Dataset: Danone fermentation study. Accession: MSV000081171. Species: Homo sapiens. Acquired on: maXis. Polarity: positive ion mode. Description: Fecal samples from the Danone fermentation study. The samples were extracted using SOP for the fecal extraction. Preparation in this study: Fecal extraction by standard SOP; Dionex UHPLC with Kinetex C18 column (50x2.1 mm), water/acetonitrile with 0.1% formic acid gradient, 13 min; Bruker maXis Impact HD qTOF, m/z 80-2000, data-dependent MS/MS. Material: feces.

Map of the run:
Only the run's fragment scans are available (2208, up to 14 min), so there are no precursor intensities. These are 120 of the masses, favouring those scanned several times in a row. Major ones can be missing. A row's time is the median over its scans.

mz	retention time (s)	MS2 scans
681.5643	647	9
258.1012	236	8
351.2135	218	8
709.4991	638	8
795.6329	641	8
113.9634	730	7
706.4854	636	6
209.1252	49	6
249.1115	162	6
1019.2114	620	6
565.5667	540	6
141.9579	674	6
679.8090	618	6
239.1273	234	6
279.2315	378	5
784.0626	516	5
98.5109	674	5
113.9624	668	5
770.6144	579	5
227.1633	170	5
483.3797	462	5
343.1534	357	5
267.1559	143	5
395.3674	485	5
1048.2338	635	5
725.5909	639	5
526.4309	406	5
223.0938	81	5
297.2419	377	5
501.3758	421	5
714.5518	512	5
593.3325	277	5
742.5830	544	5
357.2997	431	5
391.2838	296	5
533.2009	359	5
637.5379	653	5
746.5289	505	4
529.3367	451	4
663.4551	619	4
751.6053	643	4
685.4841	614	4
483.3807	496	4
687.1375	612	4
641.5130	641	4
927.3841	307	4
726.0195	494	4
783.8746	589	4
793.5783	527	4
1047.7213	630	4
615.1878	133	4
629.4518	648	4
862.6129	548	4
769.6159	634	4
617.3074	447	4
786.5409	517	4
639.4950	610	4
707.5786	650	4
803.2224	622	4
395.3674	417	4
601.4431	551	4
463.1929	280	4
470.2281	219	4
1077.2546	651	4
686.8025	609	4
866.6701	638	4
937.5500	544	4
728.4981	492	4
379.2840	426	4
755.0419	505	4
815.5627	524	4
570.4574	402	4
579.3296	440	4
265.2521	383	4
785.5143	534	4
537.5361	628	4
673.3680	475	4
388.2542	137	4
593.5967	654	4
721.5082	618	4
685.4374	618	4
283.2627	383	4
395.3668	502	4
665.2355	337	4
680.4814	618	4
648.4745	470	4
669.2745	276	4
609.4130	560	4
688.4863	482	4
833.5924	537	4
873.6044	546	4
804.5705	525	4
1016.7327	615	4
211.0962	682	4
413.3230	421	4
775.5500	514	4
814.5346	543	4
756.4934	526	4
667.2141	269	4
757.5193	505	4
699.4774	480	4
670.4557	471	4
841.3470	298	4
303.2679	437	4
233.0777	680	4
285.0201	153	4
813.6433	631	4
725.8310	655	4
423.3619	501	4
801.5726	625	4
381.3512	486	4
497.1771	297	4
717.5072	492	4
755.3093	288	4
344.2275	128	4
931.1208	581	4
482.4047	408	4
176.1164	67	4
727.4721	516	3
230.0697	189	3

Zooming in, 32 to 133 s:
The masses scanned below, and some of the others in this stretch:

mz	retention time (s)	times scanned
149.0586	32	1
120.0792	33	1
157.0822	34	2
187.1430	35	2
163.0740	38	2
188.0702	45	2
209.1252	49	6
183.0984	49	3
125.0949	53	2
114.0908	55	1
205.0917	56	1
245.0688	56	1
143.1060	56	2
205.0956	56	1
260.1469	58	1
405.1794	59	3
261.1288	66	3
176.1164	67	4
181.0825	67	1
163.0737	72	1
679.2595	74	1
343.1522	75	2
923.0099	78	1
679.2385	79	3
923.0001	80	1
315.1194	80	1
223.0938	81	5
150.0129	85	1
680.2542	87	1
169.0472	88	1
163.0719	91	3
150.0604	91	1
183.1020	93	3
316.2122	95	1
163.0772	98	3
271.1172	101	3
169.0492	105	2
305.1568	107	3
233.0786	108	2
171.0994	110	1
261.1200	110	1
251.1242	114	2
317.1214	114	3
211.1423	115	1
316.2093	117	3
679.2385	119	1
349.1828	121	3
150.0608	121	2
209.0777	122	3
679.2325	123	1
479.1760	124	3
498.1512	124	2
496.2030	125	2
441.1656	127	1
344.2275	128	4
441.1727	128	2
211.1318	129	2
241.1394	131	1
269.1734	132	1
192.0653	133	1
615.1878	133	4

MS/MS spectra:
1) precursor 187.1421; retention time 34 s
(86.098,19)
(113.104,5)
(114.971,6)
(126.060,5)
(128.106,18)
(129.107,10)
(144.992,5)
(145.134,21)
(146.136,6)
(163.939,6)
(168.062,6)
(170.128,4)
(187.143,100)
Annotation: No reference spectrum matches. No confident formula. Low-mass fragments fit 145.134 C7H17N2O+.

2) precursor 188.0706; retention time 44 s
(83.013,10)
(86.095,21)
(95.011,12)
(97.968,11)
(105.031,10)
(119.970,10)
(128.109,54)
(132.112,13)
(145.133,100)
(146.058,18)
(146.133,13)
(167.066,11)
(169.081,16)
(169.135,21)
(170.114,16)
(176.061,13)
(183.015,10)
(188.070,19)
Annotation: Best ion formula, uncertain: C11H10NO2+.

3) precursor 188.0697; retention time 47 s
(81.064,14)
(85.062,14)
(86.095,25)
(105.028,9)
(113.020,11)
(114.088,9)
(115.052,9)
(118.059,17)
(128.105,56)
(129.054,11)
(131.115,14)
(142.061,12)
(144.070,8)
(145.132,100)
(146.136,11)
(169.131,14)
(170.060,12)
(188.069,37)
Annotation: Composition C11H10NO2+; not identified further. A better scan would help confirm this. Much of the strong signal is not assigned to this ion.

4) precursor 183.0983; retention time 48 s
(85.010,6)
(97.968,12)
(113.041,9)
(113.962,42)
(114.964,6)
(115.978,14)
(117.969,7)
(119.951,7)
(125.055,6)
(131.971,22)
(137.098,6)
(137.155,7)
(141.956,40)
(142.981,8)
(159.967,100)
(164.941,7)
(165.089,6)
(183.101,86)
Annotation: Reads as inorganic or metal-containing ion.

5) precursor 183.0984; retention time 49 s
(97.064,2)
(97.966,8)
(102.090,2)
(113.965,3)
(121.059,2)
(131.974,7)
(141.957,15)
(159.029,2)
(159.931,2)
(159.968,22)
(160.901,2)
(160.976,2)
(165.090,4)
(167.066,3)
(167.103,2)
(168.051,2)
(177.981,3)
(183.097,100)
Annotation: Reads as inorganic or metal-containing ion.

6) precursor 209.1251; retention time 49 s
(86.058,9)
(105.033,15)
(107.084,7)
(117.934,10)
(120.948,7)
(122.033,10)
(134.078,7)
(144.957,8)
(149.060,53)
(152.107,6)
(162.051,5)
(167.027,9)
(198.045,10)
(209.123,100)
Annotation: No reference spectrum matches. No confident formula.

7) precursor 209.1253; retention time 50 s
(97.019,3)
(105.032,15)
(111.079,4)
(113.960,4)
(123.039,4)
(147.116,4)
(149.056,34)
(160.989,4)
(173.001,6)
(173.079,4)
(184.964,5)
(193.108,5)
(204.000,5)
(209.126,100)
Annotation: Best ion formula, uncertain: C9H18N2NaO2+. This ion alone may not settle the call.

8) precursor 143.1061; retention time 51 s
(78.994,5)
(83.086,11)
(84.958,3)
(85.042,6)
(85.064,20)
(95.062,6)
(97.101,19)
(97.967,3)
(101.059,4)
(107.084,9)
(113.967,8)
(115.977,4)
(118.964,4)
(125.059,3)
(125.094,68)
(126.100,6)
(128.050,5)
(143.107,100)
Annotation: Composition C8H15O2+; not identified further. A better scan would help confirm this.

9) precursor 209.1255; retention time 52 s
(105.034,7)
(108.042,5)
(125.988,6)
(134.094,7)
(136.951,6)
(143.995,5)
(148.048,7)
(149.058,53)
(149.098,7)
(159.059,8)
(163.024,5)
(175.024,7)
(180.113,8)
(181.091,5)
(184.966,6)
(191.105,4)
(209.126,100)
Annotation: Best ion formula, uncertain: C9H18N2NaO2+. This ion alone may not settle the call.

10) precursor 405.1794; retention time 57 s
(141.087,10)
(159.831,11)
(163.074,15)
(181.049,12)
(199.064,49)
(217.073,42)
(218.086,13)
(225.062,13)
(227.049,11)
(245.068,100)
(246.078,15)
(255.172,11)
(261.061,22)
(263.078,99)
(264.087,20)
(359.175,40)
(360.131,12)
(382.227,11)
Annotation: Best ion formula, uncertain: C24H25N2O4+. A better scan would help confirm this.
Assigned peaks:
- m/z 359.175 C23H23N2O2+ (loss of CH2O2)
- m/z 264.087 C16H12N2O2+•
- m/z 246.078 C16H10N2O+•
- m/z 245.068 C13H11NO4+•
- m/z 217.073 C12H11NO3+•
- m/z 181.049 C9H9O4+
- m/z 163.074 C10H11O2+

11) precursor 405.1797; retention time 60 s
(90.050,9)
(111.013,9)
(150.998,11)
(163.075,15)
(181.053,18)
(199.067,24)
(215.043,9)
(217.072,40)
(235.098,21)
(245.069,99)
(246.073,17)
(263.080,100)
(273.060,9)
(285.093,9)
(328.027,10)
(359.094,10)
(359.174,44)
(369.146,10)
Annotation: Best ion formula, uncertain: C24H25N2O4+. A better scan would help confirm this.
Assigned peaks:
- m/z 359.174 C23H23N2O2+ (loss of CH2O2)
- m/z 263.080 C16H11N2O2+ (loss of C8H14O2)
- m/z 245.069 C16H9N2O+ (loss of C8H16O3)
- m/z 235.098 C16H13NO+•
- m/z 217.072 C12H11NO3+•
- m/z 163.075 C10H11O2+

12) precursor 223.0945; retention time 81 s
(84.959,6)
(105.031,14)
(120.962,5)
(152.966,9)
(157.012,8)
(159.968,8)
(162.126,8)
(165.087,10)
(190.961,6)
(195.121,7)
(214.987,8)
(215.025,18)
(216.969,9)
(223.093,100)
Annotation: Best ion formula, uncertain: C10H16NaO4+. A better scan would help confirm this.

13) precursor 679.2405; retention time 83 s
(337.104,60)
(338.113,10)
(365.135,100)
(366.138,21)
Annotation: Likely formula C35H34N8O5S ([M+H]+, ion C35H35N8O5S+). A better scan would help confirm this.
Structure candidates for C35H34N8O5S [M+H]+, most likely first:
- [C-]#[N+]C(=Cc1cc2c(s1)-c1ccc(N(C)CCOC(=O)NCc3ccc(COc4nc(N)nc5nc[nH]c45)cc3)cc1C2(C)C)C(=O)OC 0.22
- COC(=O)C(C#N)=Cc1cc2c(s1)-c1ccc(N(C)CCOC(=O)NCc3ccc(COc4nc(N)nc5nc[nH]c45)cc3)cc1C2(C)C 0.08
- something else 0.70

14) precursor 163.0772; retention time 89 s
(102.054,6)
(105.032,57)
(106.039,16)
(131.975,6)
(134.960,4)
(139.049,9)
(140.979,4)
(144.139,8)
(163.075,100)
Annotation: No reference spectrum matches. No confident formula.

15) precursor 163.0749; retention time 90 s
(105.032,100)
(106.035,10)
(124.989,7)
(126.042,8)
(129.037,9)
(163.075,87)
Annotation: Best ion formula, uncertain: C10H11O2+. Much of the strong signal is not assigned to this ion.

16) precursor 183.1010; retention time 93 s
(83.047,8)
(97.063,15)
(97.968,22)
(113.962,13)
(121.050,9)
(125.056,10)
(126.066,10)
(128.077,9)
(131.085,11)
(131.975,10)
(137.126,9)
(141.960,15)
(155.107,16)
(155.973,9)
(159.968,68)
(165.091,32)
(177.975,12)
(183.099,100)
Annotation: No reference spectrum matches. No confident formula. Losses from the precursor: H2O to 165.091. Low-mass fragments fit 165.091 C10H13O2+, 131.085 C10H11+.

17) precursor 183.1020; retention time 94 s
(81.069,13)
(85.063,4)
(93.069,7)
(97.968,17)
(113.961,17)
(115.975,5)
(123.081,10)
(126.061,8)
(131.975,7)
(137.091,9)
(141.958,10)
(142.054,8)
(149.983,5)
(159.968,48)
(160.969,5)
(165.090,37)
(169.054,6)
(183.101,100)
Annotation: Best ion formula, uncertain: C10H15O3+.

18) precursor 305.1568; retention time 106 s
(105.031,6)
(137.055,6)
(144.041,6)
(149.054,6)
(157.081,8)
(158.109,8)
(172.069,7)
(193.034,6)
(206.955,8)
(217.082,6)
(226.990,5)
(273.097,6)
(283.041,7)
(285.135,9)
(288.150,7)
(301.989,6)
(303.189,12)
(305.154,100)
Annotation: Composition C12H26NaO7+; not identified further. This ion alone may not settle the call.

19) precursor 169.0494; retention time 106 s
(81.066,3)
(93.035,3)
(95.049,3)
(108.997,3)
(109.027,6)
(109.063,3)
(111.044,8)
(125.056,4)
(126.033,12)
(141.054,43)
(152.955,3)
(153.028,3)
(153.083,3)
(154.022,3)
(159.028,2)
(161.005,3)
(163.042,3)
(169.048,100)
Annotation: [M+H]+ of C8H8O4; best candidate, uncertain: 2,6-Dimethoxyquinone, COC1=CC(=O)C=C(OC)C1=O. Class: Organooxygen compounds. A better scan would help confirm this.
Assigned peaks:
- m/z 169.048 precursor
- m/z 141.054 C7H9O3+ (loss of CO)
- m/z 111.044 C6H7O2+ (loss of C2H2O2)
- m/z 95.049 C6H7O+ (loss of C2H2O3)
Structure candidates for C8H8O4 [M+H]+, most likely first:
- 2,6-Dimethoxyquinone, COC1=CC(=O)C=C(OC)C1=O 0.68
- 2,5-Dimethoxy-1,4-benzoquinone, COC1=CC(=O)C(OC)=CC1=O 0.07
- 3,5-dimethoxycyclohexa-3,5-diene-1,2-dione, COC1=CC(=O)C(=O)C(OC)=C1 0.03
- 4,5-dimethoxycyclohexa-3,5-diene-1,2-dione, COC1=CC(=O)C(=O)C=C1OC 0.03
- something else 0.19

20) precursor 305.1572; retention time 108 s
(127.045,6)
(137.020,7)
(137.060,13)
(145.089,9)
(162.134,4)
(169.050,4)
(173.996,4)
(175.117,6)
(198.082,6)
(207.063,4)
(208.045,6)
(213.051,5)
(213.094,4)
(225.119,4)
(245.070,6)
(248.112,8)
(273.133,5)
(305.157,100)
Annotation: Composition C12H26NaO7+; not identified further. This ion alone may not settle the call.

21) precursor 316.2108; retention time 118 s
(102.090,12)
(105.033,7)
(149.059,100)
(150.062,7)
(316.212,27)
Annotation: Likely formula C16H29NO5 ([M+H]+, ion C16H30NO5+). A better scan would help confirm this.
Assigned peaks:
- m/z 316.212 precursor
- m/z 149.059 C9H9O2+
- m/z 105.033 C7H5O+
- m/z 102.090 C5H12NO+
Structure candidates for C16H29NO5 [M+H]+, most likely first:
- COC(=O)CCC(=O)OCCN1C(C)(C)CC(O)CC1(C)C 0.15
- COC(=O)CCC(=O)OC1CC(C)(C)N(CCO)C(C)(C)C1 (in silico) 0.04
- something else 0.81

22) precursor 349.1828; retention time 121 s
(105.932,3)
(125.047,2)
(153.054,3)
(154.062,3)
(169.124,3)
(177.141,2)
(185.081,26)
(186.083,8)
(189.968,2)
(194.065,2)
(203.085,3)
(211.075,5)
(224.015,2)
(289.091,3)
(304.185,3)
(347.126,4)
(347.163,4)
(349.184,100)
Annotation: Best ion formula, uncertain: C14H30NaO8+. This ion alone may not settle the call.

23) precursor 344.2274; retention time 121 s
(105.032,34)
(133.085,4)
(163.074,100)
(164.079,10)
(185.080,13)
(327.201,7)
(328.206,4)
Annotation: [M+NH4]+ of C14H30O8; best candidate, uncertain: heptaethylene glycol, OCCOCCOCCOCCOCCOCCOCCO. A better scan would help confirm this.
Assigned peaks:
- m/z 327.201 C14H31O8+ (loss of NH3)
- m/z 185.080 C9H13O4+
- m/z 163.074 C10H11O2+
- m/z 133.085 C6H13O3+
- m/z 105.032 C7H5O+
Structure candidates for C14H30O8 [M+NH4]+, most likely first:
- heptaethylene glycol, OCCOCCOCCOCCOCCOCCOCCO 0.52
- something else 0.48

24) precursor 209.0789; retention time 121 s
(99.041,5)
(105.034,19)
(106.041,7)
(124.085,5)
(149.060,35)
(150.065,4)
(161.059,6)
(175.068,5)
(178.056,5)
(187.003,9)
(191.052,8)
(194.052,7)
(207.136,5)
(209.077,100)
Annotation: Best ion formula, uncertain: C9H14NaO4+. A better scan would help confirm this.
Assigned peaks:
- m/z 209.077 precursor
- m/z 149.060 C9H9O2+
- m/z 106.041 C7H6O+•
- m/z 105.034 C7H5O+
- m/z 99.041 C3H8NaO2+ (loss of C6H6O2)

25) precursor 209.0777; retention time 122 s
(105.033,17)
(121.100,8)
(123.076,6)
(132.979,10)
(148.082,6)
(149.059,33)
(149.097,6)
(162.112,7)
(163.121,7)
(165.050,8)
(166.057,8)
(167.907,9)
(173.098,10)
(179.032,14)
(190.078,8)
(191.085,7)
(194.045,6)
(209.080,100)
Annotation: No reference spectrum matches. No confident formula. Losses from the precursor: C3H2O3 to 123.076.

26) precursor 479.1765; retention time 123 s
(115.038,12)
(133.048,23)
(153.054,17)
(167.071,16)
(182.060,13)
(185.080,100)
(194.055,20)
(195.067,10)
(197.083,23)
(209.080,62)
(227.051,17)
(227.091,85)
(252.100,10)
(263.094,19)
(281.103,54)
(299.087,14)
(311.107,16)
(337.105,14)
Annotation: [M+H]+ of C20H30O13; a weak lead is Kelampayoside A, COc1cc(OC2OC(COC3OCC(O)(CO)C3O)C(O)C(O)C2O)cc(OC)c1OC or something close to it. A better scan would help confirm this.
Assigned peaks:
- m/z 227.091 C11H15O5+
- m/z 209.080 C11H13O4+
- m/z 185.080 C9H13O4+
- m/z 153.054 C8H9O3+
- m/z 133.048 C5H9O4+
- m/z 115.038 C5H7O3+
Structure candidates for C20H30O13 [M+H]+, most likely first:
- Kelampayoside A, COc1cc(OC2OC(COC3OCC(O)(CO)C3O)C(O)C(O)C2O)cc(OC)c1OC 0.13
- COc1cc(OC2OC(COC3OCC(O)C(O)C3O)C(O)C(O)C2O)cc(OC)c1OC 0.06
- something else 0.81

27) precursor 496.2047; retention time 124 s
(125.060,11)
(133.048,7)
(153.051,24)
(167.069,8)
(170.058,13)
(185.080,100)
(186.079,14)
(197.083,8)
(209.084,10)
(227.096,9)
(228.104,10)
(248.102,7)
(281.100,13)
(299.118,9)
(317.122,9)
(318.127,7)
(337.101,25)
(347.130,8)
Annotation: Likely formula C20H30O13 ([M+NH4]+, ion C20H34NO13+).
Assigned peaks:
- m/z 317.122 C14H21O8+ (loss of C6H13NO5)
- m/z 185.080 C9H13O4+
- m/z 167.069 C9H11O3+
- m/z 133.048 C5H9O4+
- m/z 125.060 C7H9O2+

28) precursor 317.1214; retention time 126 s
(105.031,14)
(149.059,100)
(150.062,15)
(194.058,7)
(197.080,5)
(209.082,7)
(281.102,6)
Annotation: Best ion formula, uncertain: C14H21O8+. May be an in-source fragment.
Assigned peaks:
- m/z 281.102 C14H17O6+ (loss of 2 H2O)
- m/z 197.080 C10H13O4+ (loss of C4H8O4)
- m/z 149.059 C9H9O2+ (loss of C5H12O6)

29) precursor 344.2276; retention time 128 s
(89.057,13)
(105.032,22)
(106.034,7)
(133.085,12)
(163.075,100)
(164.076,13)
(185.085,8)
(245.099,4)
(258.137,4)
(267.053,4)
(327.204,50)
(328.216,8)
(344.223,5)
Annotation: [M+NH4]+ of C14H30O8; best candidate, uncertain: heptaethylene glycol, OCCOCCOCCOCCOCCOCCOCCO. A better scan would help confirm this.
Assigned peaks:
- m/z 344.223 precursor
- m/z 163.075 C10H11O2+
- m/z 133.085 C6H13O3+
- m/z 105.032 C7H5O+
Structure candidates for C14H30O8 [M+NH4]+, most likely first:
- heptaethylene glycol, OCCOCCOCCOCCOCCOCCOCCO 0.52
- something else 0.48

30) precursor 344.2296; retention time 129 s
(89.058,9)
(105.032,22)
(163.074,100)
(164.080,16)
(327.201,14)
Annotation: [M+NH4]+ of C14H30O8; best candidate, uncertain: heptaethylene glycol, OCCOCCOCCOCCOCCOCCOCCO. A better scan would help confirm this.
Assigned peaks:
- m/z 327.201 C14H31O8+ (loss of NH3)
- m/z 163.074 C10H11O2+
Structure candidates for C14H30O8 [M+NH4]+, most likely first:
- heptaethylene glycol, OCCOCCOCCOCCOCCOCCOCCO 0.50
- something else 0.50

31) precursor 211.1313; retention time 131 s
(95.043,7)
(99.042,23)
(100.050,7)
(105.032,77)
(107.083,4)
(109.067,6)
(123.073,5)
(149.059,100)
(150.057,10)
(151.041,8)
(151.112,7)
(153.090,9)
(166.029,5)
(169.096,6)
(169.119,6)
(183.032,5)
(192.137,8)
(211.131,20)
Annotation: Likely formula C12H18O3 ([M+H]+, ion C12H19O3+). A better scan would help confirm this.
Assigned peaks:
- m/z 211.131 precursor
- m/z 153.090 C9H13O2+ (loss of C3H6O)
- m/z 149.059 C9H9O2+
- m/z 105.032 C7H5O+

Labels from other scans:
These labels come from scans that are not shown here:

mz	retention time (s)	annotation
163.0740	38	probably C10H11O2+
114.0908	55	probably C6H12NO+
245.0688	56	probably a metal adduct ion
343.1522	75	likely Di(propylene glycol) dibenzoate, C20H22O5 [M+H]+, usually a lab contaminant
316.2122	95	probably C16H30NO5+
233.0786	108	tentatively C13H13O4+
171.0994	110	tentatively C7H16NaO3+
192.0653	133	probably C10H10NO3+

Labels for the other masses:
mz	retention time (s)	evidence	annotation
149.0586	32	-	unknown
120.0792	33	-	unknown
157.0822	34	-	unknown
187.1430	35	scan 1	unknown
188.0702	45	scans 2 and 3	tentatively C11H10NO2+
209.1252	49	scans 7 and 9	tentatively C9H18N2NaO2+
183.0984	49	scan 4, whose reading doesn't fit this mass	unknown
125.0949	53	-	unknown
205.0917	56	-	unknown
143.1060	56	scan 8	probably C8H15O2+
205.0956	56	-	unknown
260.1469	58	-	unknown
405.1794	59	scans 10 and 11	tentatively C24H25N2O4+
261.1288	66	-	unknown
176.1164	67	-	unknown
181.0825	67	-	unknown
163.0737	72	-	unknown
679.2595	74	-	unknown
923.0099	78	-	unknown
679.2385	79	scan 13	probably C35H34N8O5S [M+H]+
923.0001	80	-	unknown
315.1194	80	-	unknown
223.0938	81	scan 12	tentatively C10H16NaO4+
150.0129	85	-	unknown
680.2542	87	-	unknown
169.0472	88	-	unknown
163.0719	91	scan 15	tentatively C10H11O2+ (the spectrum may be mixed)
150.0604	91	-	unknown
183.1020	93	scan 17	tentatively C10H15O3+
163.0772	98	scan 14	unknown
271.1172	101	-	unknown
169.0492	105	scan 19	tentatively 2,6-Dimethoxyquinone, C8H8O4 [M+H]+
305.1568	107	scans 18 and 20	probably C12H26NaO7+
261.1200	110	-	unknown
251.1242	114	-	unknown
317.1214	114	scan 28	tentatively C14H21O8+
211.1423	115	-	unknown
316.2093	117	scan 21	probably C16H29NO5 [M+H]+
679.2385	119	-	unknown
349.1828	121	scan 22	tentatively C14H30NaO8+
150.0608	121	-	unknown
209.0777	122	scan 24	tentatively C9H14NaO4+
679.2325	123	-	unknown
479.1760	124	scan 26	tentatively Kelampayoside A or an isomer, C20H30O13 [M+H]+
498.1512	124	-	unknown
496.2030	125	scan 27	probably C20H30O13 [M+NH4]+
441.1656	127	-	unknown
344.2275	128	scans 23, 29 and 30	tentatively heptaethylene glycol, C14H30O8 [M+NH4]+, usually a lab contaminant
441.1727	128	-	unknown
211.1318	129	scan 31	probably C12H18O3 [M+H]+
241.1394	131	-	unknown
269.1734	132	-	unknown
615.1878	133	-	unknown